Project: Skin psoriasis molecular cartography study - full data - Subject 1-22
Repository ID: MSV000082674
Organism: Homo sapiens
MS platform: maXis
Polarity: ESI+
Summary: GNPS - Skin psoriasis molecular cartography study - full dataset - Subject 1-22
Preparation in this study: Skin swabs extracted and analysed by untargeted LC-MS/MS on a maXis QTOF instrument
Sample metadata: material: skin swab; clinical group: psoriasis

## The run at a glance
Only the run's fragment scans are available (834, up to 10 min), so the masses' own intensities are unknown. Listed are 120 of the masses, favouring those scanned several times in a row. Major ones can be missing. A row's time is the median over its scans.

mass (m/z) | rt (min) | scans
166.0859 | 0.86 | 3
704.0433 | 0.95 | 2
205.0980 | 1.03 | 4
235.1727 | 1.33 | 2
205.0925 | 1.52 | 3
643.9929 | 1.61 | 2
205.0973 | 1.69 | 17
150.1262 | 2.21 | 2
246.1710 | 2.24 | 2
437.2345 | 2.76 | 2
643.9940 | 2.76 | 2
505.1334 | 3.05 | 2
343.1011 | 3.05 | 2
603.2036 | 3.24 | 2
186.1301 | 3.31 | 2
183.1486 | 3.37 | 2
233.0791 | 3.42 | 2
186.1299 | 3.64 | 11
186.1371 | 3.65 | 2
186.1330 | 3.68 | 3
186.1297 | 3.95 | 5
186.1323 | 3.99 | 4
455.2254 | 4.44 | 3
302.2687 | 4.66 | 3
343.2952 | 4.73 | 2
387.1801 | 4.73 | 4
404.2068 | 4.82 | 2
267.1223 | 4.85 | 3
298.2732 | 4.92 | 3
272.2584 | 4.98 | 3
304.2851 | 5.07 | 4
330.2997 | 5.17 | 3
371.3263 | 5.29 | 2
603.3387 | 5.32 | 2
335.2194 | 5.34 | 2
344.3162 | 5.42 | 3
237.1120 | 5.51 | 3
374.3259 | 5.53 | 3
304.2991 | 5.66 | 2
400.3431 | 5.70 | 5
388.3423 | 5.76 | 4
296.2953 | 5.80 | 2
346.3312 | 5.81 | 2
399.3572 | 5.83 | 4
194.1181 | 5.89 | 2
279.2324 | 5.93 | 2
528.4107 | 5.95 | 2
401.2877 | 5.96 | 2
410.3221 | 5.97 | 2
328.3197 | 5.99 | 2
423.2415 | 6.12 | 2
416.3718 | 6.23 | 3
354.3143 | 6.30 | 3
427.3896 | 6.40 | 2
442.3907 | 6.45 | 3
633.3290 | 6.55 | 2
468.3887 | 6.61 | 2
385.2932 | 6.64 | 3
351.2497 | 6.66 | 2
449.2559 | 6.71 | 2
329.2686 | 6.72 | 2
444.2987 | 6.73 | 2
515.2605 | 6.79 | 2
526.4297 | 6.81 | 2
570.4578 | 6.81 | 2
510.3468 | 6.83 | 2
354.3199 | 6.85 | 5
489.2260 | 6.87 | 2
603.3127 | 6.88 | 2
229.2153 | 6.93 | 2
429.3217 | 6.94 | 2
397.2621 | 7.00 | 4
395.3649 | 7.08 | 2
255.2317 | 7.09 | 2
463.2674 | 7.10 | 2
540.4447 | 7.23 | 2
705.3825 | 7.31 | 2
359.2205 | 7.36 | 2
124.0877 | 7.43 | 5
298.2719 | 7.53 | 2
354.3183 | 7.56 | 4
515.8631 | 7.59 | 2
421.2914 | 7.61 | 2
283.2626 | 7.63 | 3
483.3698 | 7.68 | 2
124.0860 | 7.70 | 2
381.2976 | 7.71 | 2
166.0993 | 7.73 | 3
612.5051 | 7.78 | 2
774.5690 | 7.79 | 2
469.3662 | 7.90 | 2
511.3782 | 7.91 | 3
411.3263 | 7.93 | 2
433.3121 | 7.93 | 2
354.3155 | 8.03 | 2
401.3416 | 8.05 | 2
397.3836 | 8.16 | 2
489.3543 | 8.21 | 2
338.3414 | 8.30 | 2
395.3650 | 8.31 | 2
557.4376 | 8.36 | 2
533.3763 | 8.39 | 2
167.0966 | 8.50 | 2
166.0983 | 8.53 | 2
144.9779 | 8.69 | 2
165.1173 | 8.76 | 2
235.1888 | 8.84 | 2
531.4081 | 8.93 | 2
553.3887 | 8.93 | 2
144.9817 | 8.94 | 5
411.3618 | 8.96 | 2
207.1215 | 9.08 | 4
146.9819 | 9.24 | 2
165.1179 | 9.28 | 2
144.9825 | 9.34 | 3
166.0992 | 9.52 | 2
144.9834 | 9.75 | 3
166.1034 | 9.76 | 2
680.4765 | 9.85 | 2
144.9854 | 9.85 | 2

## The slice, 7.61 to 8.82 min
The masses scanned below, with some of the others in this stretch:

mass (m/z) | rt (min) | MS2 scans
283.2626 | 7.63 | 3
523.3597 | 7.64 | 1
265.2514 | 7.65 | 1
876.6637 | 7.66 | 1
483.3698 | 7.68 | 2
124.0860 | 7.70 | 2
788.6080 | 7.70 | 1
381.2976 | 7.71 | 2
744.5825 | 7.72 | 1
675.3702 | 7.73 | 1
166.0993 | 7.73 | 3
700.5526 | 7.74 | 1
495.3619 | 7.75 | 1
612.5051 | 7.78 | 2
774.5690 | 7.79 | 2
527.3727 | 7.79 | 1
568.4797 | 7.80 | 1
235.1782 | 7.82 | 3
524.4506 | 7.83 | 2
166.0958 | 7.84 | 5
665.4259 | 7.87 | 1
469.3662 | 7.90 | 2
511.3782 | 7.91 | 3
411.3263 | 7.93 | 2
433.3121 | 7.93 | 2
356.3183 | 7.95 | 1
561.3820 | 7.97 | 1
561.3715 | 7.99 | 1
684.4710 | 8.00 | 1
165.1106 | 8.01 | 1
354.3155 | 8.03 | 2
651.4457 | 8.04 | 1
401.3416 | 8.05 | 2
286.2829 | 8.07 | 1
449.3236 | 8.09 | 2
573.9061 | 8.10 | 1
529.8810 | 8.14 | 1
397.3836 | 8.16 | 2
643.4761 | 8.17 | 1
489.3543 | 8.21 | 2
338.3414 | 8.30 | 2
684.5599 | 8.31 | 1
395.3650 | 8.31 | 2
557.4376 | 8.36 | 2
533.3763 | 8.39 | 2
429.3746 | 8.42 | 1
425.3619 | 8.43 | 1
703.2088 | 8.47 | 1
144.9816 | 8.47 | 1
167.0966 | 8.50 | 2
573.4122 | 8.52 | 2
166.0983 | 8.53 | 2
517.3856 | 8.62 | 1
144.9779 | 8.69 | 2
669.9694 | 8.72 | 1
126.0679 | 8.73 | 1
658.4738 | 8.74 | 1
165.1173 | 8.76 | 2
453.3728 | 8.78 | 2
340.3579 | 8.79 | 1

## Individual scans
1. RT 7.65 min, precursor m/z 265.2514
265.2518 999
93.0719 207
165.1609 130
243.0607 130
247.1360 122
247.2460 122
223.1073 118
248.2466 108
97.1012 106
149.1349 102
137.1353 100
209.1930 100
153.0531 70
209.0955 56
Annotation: Composition C18H33O+; not identified further. This scan alone may not settle the call.

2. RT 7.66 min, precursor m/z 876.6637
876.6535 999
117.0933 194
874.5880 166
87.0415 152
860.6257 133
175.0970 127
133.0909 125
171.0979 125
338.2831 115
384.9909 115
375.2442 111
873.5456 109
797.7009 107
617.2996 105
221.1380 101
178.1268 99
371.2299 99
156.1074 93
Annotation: Ion formula probably C44H94NO15+. This scan alone may not settle the call.

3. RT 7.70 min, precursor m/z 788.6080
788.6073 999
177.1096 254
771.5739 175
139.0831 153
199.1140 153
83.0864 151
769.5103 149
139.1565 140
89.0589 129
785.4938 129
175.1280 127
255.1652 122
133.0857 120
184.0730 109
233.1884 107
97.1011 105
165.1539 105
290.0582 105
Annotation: Fragments with one fitting formula: 97.1011 C7H13+, 89.0589 C4H9O2+, 83.0864 C6H11+. No formula scored well. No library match.

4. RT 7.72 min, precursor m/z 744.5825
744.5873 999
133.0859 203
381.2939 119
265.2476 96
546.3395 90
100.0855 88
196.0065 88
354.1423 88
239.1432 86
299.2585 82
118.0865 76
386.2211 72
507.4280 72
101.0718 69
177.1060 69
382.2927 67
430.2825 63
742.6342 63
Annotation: Ion formula probably C38H82NO12+. This scan alone may not settle the call.

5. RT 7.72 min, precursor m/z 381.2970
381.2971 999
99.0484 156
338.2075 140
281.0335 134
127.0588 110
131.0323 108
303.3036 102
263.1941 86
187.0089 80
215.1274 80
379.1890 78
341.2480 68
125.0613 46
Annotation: Composition C21H42NaO4+; not identified further. Another ion of the same compound would help confirm this.

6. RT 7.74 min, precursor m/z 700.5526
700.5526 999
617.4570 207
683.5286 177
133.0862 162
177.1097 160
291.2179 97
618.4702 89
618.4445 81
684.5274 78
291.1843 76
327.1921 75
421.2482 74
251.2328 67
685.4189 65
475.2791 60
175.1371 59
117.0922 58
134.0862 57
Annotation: Ion formula probably C36H78NO11+. This scan alone may not settle the call.

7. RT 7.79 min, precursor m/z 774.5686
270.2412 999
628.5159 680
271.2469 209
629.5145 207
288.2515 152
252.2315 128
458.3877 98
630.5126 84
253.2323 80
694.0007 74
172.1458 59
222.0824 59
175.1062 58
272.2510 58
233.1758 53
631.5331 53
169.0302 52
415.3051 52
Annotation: [M+H]+ of C42H79NO11; a weak lead is Rhizoleucinoside, CCCCCCCC(CC(=O)NC(CO)CC(C)C)OC(=O)CC(CCCCCCC)OC(=O)CC(CCCCCCC)OC1OC(C)C(O)C(O)C1O or something close to it. Estimated probability 0.68.
Fragment ions:
  631.5331 C40H71O5+
  630.5126 C39H68NO5+
  629.5145 C40H69O5+
  628.5159 C36H70NO7+
  415.3051 C23H43O6+
  288.2515 C16H34NO3+
  270.2412 C16H32NO2+
  252.2315 C16H30NO+
  233.1758 C12H25O4+

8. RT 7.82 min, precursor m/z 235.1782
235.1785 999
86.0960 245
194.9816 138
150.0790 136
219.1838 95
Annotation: Ion C14H23N2O+, likely [M+H]+ of C14H22N2O; structure open. This scan alone may not settle the call. Estimated probability 0.74.
Fragment ions:
  235.1785 C14H23N2O+ precursor
  150.0790 C8H10N2O+•
  86.0960 C5H12N+

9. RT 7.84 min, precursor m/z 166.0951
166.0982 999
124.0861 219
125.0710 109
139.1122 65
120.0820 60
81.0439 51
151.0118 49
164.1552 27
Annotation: Ion formula probably C8H12N3O+. Estimated probability 0.63.
Fragment ions:
  166.0982 C8H12N3O+ precursor
  125.0710 C6H9N2O+ loss of C2H3N
  124.0861 C6H10N3+ loss of C2H2O
  81.0439 C4H5N2+ loss of C4H7NO

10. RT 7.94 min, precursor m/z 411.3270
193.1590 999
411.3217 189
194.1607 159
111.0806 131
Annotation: Candidate ion formulas, none certain: C28H43O2+ 0.88. Under C28H43O2+: assigned product ions: 193.1590 C13H21O+, 111.0806 C7H11O+. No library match.

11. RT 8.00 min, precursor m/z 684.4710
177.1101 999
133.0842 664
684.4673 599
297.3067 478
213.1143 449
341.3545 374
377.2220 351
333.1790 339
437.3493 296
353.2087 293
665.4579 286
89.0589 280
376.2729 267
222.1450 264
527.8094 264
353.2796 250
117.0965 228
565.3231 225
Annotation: Fragments with one fitting formula: 89.0589 C4H9O2+. No formula scored well. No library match.

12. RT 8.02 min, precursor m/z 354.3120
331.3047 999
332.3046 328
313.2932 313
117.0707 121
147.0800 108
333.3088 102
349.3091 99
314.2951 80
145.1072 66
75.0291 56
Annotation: Fragments with one fitting formula: 145.1072 C5H13N4O+, 117.0707 C9H9+. No formula scored well. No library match.

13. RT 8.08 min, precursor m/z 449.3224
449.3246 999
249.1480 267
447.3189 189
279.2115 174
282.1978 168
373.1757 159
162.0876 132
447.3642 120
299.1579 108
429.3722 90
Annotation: Ion formula probably C25H46NaO5+. Another ion of the same compound would help confirm this.

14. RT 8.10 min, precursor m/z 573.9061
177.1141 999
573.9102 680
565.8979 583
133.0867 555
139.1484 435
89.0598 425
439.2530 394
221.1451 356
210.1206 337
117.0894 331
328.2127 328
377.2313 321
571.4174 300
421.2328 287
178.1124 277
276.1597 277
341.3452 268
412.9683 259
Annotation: Fragments with one fitting formula: 139.1484 C10H19+, 89.0598 C4H9O2+. No formula scored well. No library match.

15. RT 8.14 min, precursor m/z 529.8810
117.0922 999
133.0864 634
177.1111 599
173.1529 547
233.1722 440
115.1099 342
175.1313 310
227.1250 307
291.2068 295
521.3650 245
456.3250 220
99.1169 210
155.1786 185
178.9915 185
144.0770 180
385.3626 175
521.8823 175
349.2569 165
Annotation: Fragments with one fitting formula: 155.1786 C11H23+, 133.0864 C6H13O3+, 99.1169 C7H15+. No formula scored well. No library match.

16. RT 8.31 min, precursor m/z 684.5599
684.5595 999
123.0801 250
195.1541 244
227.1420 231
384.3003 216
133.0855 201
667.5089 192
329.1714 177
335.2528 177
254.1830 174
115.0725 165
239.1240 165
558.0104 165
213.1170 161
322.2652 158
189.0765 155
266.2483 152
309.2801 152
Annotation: Ion formula probably C36H78NO10+. This scan alone may not settle the call.

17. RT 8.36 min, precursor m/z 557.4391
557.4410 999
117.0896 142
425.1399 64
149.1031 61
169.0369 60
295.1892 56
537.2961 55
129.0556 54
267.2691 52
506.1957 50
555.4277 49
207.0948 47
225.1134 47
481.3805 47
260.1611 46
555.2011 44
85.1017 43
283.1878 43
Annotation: Ion formula probably C30H62NaO7+. Another ion of the same compound would help confirm this.

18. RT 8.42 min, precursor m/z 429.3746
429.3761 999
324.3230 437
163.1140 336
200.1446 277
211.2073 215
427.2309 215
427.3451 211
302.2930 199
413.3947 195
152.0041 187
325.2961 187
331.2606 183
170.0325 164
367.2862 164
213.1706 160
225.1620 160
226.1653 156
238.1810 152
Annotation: Ion formula probably C29H49O2+. This scan alone may not settle the call. Much of the strong signal is not assigned to this ion.

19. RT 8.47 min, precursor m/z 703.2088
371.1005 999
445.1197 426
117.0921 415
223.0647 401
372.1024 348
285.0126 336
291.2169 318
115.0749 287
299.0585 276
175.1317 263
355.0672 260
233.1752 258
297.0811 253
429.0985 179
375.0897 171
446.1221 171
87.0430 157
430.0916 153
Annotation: Fragments with one fitting formula: 117.0921 C6H13O2+, 87.0430 C4H7O2+. No formula scored well. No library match.

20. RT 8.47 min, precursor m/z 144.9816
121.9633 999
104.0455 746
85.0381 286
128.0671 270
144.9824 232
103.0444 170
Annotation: Ion formula probably C2H7ClO3P+. Much of the strong signal is not assigned to this ion.

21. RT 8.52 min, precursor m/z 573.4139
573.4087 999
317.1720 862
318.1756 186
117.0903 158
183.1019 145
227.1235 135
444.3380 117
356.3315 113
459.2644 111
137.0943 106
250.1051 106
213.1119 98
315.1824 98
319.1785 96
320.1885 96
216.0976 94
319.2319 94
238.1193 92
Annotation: Ion C33H58NaO6+, likely [M+Na]+ of C33H58O6; structure open. This scan alone may not settle the call. Estimated probability 0.83.
Fragment ions:
  573.4087 C33H58NaO6+ precursor
  317.1720 C17H26NaO4+
  238.1193 C13H18O4+•
  227.1235 C10H20NaO4+
  213.1119 C11H17O4+
  183.1019 C10H15O3+
  137.0943 C7H14NaO+
  117.0903 C6H13O2+

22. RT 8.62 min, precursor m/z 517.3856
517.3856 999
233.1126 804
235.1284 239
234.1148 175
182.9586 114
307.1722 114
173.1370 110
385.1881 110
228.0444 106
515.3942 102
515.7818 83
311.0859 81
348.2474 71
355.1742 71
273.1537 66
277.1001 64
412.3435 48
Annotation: Composition C30H54NaO5+; not identified further. This scan alone may not settle the call.

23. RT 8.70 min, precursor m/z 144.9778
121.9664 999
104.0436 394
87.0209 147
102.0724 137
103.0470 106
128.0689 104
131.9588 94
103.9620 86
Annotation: Likely inorganic or metal-containing ion. Estimated probability 0.80.

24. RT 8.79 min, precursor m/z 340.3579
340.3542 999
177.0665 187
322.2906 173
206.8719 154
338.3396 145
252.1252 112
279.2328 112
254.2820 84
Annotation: Ion formula probably C22H46NO+. This scan alone may not settle the call.

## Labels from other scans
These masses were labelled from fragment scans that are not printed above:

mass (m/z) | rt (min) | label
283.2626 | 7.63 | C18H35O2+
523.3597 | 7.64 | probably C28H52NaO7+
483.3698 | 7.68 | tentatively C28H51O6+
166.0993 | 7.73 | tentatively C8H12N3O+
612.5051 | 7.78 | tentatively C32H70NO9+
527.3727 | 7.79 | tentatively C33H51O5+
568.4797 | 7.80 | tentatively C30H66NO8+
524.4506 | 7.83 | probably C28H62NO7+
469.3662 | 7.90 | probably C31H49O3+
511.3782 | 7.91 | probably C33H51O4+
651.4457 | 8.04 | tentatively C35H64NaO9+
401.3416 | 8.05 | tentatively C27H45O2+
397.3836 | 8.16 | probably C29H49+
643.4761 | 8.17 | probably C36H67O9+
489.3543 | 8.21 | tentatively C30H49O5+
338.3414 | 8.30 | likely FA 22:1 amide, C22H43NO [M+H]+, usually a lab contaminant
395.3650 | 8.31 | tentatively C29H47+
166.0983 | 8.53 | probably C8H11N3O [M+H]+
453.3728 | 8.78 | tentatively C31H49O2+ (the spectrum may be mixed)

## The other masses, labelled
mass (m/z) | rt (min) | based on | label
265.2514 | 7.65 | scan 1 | probably C18H33O+
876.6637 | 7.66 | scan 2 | tentatively C44H94NO15+
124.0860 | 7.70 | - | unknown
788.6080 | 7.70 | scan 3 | unknown
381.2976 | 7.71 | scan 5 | probably C21H42NaO4+
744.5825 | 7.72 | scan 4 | tentatively C38H82NO12+
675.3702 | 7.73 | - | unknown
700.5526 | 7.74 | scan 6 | tentatively C36H78NO11+
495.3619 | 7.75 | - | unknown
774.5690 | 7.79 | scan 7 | tentatively Rhizoleucinoside or an isomer, C42H79NO11 [M+H]+
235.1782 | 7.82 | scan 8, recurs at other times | probably C14H22N2O [M+H]+ (perhaps background, or a peak's tail)
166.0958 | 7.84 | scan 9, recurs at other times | tentatively C8H12N3O+ (perhaps background, or a peak's tail)
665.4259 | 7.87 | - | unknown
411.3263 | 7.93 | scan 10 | unknown
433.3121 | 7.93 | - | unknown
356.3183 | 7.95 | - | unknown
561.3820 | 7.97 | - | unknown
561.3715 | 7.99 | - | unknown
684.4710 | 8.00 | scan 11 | unknown
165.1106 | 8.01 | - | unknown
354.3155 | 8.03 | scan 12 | unknown
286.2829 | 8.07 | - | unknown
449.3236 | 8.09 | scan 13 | tentatively C25H46NaO5+
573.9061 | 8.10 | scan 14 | unknown
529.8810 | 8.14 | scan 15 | unknown
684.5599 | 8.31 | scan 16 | tentatively C36H78NO10+
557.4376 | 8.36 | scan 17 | tentatively C30H62NaO7+
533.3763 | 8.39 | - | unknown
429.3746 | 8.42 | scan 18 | tentatively C29H49O2+ (the spectrum may be mixed)
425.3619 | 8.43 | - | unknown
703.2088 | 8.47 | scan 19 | unknown
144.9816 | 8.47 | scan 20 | tentatively C2H7ClO3P+ (the spectrum may be mixed)
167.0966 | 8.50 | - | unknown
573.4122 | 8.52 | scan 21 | probably C33H58O6 [M+Na]+
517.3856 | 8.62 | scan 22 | probably C30H54NaO5+
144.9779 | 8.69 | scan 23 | probably an inorganic or metal-containing ion
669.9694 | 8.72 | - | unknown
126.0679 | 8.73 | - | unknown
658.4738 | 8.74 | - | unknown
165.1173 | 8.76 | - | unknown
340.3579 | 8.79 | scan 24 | tentatively C22H46NO+